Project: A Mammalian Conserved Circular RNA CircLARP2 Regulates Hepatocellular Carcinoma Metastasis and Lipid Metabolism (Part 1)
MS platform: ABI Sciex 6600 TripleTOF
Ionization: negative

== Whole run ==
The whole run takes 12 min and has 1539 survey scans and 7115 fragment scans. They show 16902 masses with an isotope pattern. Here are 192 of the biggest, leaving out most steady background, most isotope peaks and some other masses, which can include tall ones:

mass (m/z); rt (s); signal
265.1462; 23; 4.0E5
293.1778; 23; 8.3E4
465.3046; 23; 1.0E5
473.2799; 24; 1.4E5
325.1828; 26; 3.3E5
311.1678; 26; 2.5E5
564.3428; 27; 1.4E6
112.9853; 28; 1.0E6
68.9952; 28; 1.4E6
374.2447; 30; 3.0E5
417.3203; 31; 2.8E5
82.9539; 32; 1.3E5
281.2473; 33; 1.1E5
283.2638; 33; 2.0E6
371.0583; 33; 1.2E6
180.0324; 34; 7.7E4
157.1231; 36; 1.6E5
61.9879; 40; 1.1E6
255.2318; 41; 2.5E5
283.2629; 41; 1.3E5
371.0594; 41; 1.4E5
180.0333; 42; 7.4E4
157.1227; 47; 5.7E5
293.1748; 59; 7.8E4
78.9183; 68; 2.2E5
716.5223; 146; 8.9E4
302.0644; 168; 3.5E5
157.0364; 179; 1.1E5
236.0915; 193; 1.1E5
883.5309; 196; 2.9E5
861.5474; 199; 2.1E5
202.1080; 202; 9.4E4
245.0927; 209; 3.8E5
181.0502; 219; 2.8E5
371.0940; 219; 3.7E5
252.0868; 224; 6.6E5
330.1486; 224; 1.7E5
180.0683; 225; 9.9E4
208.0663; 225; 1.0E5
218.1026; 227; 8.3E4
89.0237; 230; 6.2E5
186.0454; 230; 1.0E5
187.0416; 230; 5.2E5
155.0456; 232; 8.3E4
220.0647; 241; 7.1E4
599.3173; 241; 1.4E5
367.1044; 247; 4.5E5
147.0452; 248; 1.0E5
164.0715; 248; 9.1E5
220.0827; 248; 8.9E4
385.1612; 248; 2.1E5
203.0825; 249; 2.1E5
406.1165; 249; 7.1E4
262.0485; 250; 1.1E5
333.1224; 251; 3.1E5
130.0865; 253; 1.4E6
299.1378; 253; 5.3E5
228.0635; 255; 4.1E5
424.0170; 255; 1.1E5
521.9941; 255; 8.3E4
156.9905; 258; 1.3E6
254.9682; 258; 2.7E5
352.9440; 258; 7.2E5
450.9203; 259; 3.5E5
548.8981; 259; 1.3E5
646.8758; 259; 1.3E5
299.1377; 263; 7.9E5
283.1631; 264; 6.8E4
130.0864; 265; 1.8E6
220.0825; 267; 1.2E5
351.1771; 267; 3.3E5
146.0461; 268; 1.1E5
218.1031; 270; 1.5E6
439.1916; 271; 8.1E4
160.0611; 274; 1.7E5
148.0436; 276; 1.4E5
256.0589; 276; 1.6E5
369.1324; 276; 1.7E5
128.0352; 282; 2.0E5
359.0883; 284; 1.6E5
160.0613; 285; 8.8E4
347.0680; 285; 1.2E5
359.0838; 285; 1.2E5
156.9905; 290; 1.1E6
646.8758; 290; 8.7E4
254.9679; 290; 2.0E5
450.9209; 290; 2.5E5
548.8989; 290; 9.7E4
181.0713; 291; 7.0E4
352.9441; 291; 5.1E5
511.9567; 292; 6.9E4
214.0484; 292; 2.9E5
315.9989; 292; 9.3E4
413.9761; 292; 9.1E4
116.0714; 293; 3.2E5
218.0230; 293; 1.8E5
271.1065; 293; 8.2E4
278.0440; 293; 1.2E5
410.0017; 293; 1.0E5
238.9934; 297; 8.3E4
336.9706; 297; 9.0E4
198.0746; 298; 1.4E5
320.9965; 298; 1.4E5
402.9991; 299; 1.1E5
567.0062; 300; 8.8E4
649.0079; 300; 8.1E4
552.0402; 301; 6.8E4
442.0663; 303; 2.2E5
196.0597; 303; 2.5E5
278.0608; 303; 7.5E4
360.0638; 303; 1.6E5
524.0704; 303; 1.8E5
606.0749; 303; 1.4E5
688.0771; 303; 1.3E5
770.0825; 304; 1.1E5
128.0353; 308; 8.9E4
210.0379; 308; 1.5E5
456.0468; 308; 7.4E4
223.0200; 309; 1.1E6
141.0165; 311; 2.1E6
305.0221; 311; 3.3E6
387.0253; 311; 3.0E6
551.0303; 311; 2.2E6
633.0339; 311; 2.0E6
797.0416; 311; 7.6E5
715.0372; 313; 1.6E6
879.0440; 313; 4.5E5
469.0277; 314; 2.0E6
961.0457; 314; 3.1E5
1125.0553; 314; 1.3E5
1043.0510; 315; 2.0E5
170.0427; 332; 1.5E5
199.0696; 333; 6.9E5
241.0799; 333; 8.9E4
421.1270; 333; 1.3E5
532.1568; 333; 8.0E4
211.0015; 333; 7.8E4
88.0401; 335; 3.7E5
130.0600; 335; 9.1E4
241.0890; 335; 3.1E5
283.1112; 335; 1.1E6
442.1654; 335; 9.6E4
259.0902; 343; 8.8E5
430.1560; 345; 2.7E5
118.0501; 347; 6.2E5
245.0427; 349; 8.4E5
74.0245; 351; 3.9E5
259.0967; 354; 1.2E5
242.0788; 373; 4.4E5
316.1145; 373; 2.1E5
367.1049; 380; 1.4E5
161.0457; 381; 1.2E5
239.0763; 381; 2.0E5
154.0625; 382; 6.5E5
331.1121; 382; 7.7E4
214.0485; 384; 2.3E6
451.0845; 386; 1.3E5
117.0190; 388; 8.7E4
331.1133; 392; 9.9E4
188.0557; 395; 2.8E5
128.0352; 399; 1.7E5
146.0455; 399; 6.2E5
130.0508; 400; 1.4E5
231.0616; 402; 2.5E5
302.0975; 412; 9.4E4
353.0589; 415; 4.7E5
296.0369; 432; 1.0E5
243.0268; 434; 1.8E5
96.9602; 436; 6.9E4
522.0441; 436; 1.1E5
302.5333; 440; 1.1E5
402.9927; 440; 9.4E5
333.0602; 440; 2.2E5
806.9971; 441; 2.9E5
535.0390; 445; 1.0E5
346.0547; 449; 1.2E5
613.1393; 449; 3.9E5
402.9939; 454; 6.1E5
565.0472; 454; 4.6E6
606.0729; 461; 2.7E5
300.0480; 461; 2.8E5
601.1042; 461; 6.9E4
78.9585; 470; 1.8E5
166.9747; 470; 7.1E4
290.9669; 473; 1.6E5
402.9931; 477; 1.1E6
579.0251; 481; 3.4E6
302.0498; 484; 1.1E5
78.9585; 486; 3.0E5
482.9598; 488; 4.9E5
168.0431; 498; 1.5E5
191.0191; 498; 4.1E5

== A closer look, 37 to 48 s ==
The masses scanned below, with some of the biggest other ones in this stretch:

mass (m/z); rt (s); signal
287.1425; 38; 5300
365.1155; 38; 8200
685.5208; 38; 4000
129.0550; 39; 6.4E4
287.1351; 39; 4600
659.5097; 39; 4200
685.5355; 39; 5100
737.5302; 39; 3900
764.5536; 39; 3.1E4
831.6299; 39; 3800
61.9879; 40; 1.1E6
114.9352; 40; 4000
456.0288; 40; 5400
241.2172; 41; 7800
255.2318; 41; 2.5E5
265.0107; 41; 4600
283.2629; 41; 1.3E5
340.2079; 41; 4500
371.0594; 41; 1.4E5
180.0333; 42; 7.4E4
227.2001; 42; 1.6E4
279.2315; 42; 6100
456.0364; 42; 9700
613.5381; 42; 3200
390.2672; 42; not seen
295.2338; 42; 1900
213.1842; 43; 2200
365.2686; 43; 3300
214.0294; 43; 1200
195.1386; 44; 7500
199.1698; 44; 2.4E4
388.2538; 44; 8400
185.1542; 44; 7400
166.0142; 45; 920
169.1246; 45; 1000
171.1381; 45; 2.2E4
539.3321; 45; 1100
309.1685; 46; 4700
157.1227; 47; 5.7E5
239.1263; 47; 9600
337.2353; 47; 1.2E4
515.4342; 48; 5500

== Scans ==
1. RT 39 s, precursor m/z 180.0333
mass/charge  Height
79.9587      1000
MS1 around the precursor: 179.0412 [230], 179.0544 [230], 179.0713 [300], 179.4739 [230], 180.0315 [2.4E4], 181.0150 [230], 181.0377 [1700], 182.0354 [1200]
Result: The ion is C5H10NO4S-. This scan alone may not settle the call.

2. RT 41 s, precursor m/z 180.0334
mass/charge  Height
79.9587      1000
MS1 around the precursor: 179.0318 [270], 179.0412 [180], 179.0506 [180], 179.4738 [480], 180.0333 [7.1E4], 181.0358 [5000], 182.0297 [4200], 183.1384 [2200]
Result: C5H10NO4S-; most likely C5H11NO4S as [M-H]-. No structure assigned. This scan alone may not settle the call.
Candidates for C5H11NO4S [M-H]-, with the chance of each:
  Acamprosate, CC(=O)NCCCS(=O)(=O)O, p=13%
  CC(C)C(N)C(=O)S(=O)(=O)O (in silico), p=12%
  diethylamino(oxo)methanesulfonic acid, CCN(CC)C(=O)S(=O)(=O)O, p=6%
  not listed, p=69%

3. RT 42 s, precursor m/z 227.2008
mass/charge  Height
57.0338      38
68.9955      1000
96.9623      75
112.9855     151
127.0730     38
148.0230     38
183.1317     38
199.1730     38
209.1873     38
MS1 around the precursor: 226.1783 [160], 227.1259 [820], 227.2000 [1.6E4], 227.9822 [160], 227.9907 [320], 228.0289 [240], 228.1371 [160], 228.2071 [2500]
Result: Ion formula probably C14H27O2-. This scan alone may not settle the call. Some main peaks are unassigned, so the spectrum may be mixed.

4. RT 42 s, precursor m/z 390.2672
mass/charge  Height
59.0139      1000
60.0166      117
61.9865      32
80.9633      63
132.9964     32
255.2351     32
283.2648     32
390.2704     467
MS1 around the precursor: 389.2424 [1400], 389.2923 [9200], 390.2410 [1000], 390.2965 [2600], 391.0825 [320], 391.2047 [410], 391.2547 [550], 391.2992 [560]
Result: [M-H]- of C20H41NO4S; a weak lead is Tau-C18:0, CCCCCCCCCCCCCCCCCC(=O)NCCS(=O)(=O)O or something close to it.
Peaks:
  59.0139: C2H3O2-
  390.2704: C20H40NO4S- (precursor)
Candidates for C20H41NO4S [M-H]-, with the chance of each:
  Tau-C18:0, CCCCCCCCCCCCCCCCCC(=O)NCCS(=O)(=O)O, p=46%
  not listed, p=54%

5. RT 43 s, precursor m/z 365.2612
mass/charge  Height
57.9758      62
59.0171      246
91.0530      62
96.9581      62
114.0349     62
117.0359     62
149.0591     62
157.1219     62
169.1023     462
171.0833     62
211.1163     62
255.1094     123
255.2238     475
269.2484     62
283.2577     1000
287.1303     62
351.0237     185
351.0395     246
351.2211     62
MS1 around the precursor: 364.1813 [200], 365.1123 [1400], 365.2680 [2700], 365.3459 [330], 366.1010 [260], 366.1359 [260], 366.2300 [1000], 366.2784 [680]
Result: Fragments with one fitting formula: 169.1023 C13H13-. Ranked ion formulas (unconfirmed): C22H38O2P-, score 0.14. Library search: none.

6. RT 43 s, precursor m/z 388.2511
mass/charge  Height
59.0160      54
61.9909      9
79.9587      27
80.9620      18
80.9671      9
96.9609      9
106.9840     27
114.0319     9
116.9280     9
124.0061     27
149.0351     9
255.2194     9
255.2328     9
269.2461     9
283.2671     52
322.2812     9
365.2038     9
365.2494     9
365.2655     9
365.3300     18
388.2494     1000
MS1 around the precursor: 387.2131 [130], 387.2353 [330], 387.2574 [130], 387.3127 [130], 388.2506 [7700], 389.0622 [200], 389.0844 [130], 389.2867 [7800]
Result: Ion formula probably C20H38NO4S-.

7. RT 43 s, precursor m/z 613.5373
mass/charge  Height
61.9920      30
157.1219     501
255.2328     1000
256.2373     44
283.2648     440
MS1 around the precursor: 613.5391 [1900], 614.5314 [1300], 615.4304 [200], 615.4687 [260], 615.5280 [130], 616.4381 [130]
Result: The ion is C37H73O6-.
Peaks:
  255.2328: C16H31O2-
  283.2648: C18H35O2-

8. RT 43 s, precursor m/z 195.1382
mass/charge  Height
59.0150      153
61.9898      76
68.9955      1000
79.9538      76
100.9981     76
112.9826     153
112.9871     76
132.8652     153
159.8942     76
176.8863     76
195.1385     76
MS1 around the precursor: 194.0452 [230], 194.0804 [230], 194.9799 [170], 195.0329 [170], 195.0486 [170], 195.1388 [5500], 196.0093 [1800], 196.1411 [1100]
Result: Ion formula probably C12H19O2-. This scan alone may not settle the call. Some main peaks are unassigned, so the spectrum may be mixed.

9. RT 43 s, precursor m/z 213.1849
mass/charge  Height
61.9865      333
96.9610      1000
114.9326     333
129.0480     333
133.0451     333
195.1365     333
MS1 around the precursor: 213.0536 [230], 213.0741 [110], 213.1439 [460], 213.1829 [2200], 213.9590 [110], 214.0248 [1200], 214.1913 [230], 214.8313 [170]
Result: Ion formula probably C13H25O2-. This scan alone may not settle the call. Some main peaks are unassigned, so the spectrum may be mixed.

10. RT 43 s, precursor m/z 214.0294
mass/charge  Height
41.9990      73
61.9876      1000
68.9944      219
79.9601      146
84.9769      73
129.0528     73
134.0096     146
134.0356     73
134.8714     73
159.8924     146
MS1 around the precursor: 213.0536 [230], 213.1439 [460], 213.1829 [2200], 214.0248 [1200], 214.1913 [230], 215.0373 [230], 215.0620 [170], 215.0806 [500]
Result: Ion formula probably C7H8N3O3S-.
Peaks:
  41.9990: CNO-
  134.0356: C6H4N3O- (loss of CH4O2S)

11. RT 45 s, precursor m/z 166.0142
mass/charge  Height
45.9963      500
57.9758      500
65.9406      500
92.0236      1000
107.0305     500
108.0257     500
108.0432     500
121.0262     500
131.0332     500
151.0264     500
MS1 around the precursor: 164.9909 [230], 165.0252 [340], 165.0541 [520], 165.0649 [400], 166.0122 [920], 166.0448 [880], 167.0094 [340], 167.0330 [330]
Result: Ion formula probably C7H4NO4-. Some main peaks are unassigned, so the spectrum may be mixed.

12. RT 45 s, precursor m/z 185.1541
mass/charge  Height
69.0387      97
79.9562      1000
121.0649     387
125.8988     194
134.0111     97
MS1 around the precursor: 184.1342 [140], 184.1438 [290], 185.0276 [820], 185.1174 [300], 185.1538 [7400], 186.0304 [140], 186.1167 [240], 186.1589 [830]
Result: C11H21O2-; most likely C11H22O2 as [M-H]-. No structure assigned. Some main peaks are unassigned, so the spectrum may be mixed.

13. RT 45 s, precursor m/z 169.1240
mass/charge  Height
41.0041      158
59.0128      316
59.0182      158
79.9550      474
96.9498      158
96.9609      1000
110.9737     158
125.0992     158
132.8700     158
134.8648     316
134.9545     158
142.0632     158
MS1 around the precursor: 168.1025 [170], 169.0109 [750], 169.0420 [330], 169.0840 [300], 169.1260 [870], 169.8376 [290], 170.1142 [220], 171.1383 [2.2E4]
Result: Ion formula probably C10H17O2-. This scan alone may not settle the call. Some main peaks are unassigned, so the spectrum may be mixed. The spectrum may be mixed.

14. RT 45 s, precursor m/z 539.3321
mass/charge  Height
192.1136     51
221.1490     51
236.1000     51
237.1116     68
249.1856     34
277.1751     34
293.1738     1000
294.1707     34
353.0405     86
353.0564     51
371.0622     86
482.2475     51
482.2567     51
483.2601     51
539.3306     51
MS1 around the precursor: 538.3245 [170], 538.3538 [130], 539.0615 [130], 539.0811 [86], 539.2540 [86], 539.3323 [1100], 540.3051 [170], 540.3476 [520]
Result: Ranked ion formulas (unconfirmed): C28H47N2O8-, score 0.14. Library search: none.

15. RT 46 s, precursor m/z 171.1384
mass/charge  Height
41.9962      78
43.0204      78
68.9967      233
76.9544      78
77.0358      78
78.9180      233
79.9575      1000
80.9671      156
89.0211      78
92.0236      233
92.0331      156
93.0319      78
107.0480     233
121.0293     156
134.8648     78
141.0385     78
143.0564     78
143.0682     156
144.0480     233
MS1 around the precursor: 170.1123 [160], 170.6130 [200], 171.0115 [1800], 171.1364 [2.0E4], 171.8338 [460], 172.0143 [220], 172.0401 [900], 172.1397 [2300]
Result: Ion formula probably C10H19O2-. This scan alone may not settle the call. Some main peaks are unassigned, so the spectrum may be mixed.

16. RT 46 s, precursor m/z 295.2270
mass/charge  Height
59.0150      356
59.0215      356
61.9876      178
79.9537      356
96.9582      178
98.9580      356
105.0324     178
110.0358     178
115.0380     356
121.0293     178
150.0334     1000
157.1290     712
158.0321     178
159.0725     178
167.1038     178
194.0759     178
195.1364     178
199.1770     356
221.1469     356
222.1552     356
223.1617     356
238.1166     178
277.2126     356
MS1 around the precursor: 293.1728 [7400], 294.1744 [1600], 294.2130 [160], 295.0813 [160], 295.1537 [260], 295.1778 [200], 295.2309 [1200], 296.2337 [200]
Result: Ion formula probably C18H31O3-. This scan alone may not settle the call. Some main peaks are unassigned, so the spectrum may be mixed.

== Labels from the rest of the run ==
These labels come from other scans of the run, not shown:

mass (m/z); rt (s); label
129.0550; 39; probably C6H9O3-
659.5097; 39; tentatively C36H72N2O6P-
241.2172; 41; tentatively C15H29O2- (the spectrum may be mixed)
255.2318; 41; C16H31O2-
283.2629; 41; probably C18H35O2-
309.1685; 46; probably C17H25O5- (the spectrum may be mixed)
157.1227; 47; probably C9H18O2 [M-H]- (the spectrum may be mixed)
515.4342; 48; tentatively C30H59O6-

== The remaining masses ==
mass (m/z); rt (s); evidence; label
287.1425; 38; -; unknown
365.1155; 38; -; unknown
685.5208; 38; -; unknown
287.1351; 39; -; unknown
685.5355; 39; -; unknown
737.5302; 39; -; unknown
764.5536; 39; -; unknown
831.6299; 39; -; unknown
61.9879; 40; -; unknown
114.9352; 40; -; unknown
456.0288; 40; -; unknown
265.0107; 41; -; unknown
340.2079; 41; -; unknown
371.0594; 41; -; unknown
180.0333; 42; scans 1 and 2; probably C5H11NO4S [M-H]-
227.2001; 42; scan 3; tentatively C14H27O2- (the spectrum may be mixed)
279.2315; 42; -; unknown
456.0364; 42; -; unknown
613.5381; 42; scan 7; C37H73O6-
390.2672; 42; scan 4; tentatively Tau-C18:0 or an isomer, C20H41NO4S [M-H]- (not in the survey scan, so doubtful)
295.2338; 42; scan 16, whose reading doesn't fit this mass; unknown
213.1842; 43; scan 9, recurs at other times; tentatively C13H25O2- (the spectrum may be mixed) (perhaps background, or a peak's tail)
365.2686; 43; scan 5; unknown
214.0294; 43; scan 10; tentatively C7H8N3O3S-
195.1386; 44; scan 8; tentatively C12H19O2- (the spectrum may be mixed)
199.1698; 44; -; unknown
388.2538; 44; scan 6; tentatively C20H38NO4S-
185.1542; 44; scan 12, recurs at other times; probably C11H22O2 [M-H]- (the spectrum may be mixed) (perhaps background, or a peak's tail)
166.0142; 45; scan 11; tentatively C7H4NO4- (the spectrum may be mixed)
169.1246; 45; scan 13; tentatively C10H17O2- (the spectrum may be mixed)
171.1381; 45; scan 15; tentatively C10H19O2- (the spectrum may be mixed)
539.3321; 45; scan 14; unknown
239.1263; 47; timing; probably [M-H+CH3COONa]- of the molecule that gives 157.1227 (C9H18O2)
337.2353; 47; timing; probably [2M+Na-2H]- of the molecule that gives 157.1227 (C9H18O2)

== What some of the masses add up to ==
- At 47 s, 3 masses probably come from one molecule, C9H18O2: 157.1227 [M-H]-, 239.1263 [M-H+CH3COONa]- and 337.2353 [2M+Na-2H]-.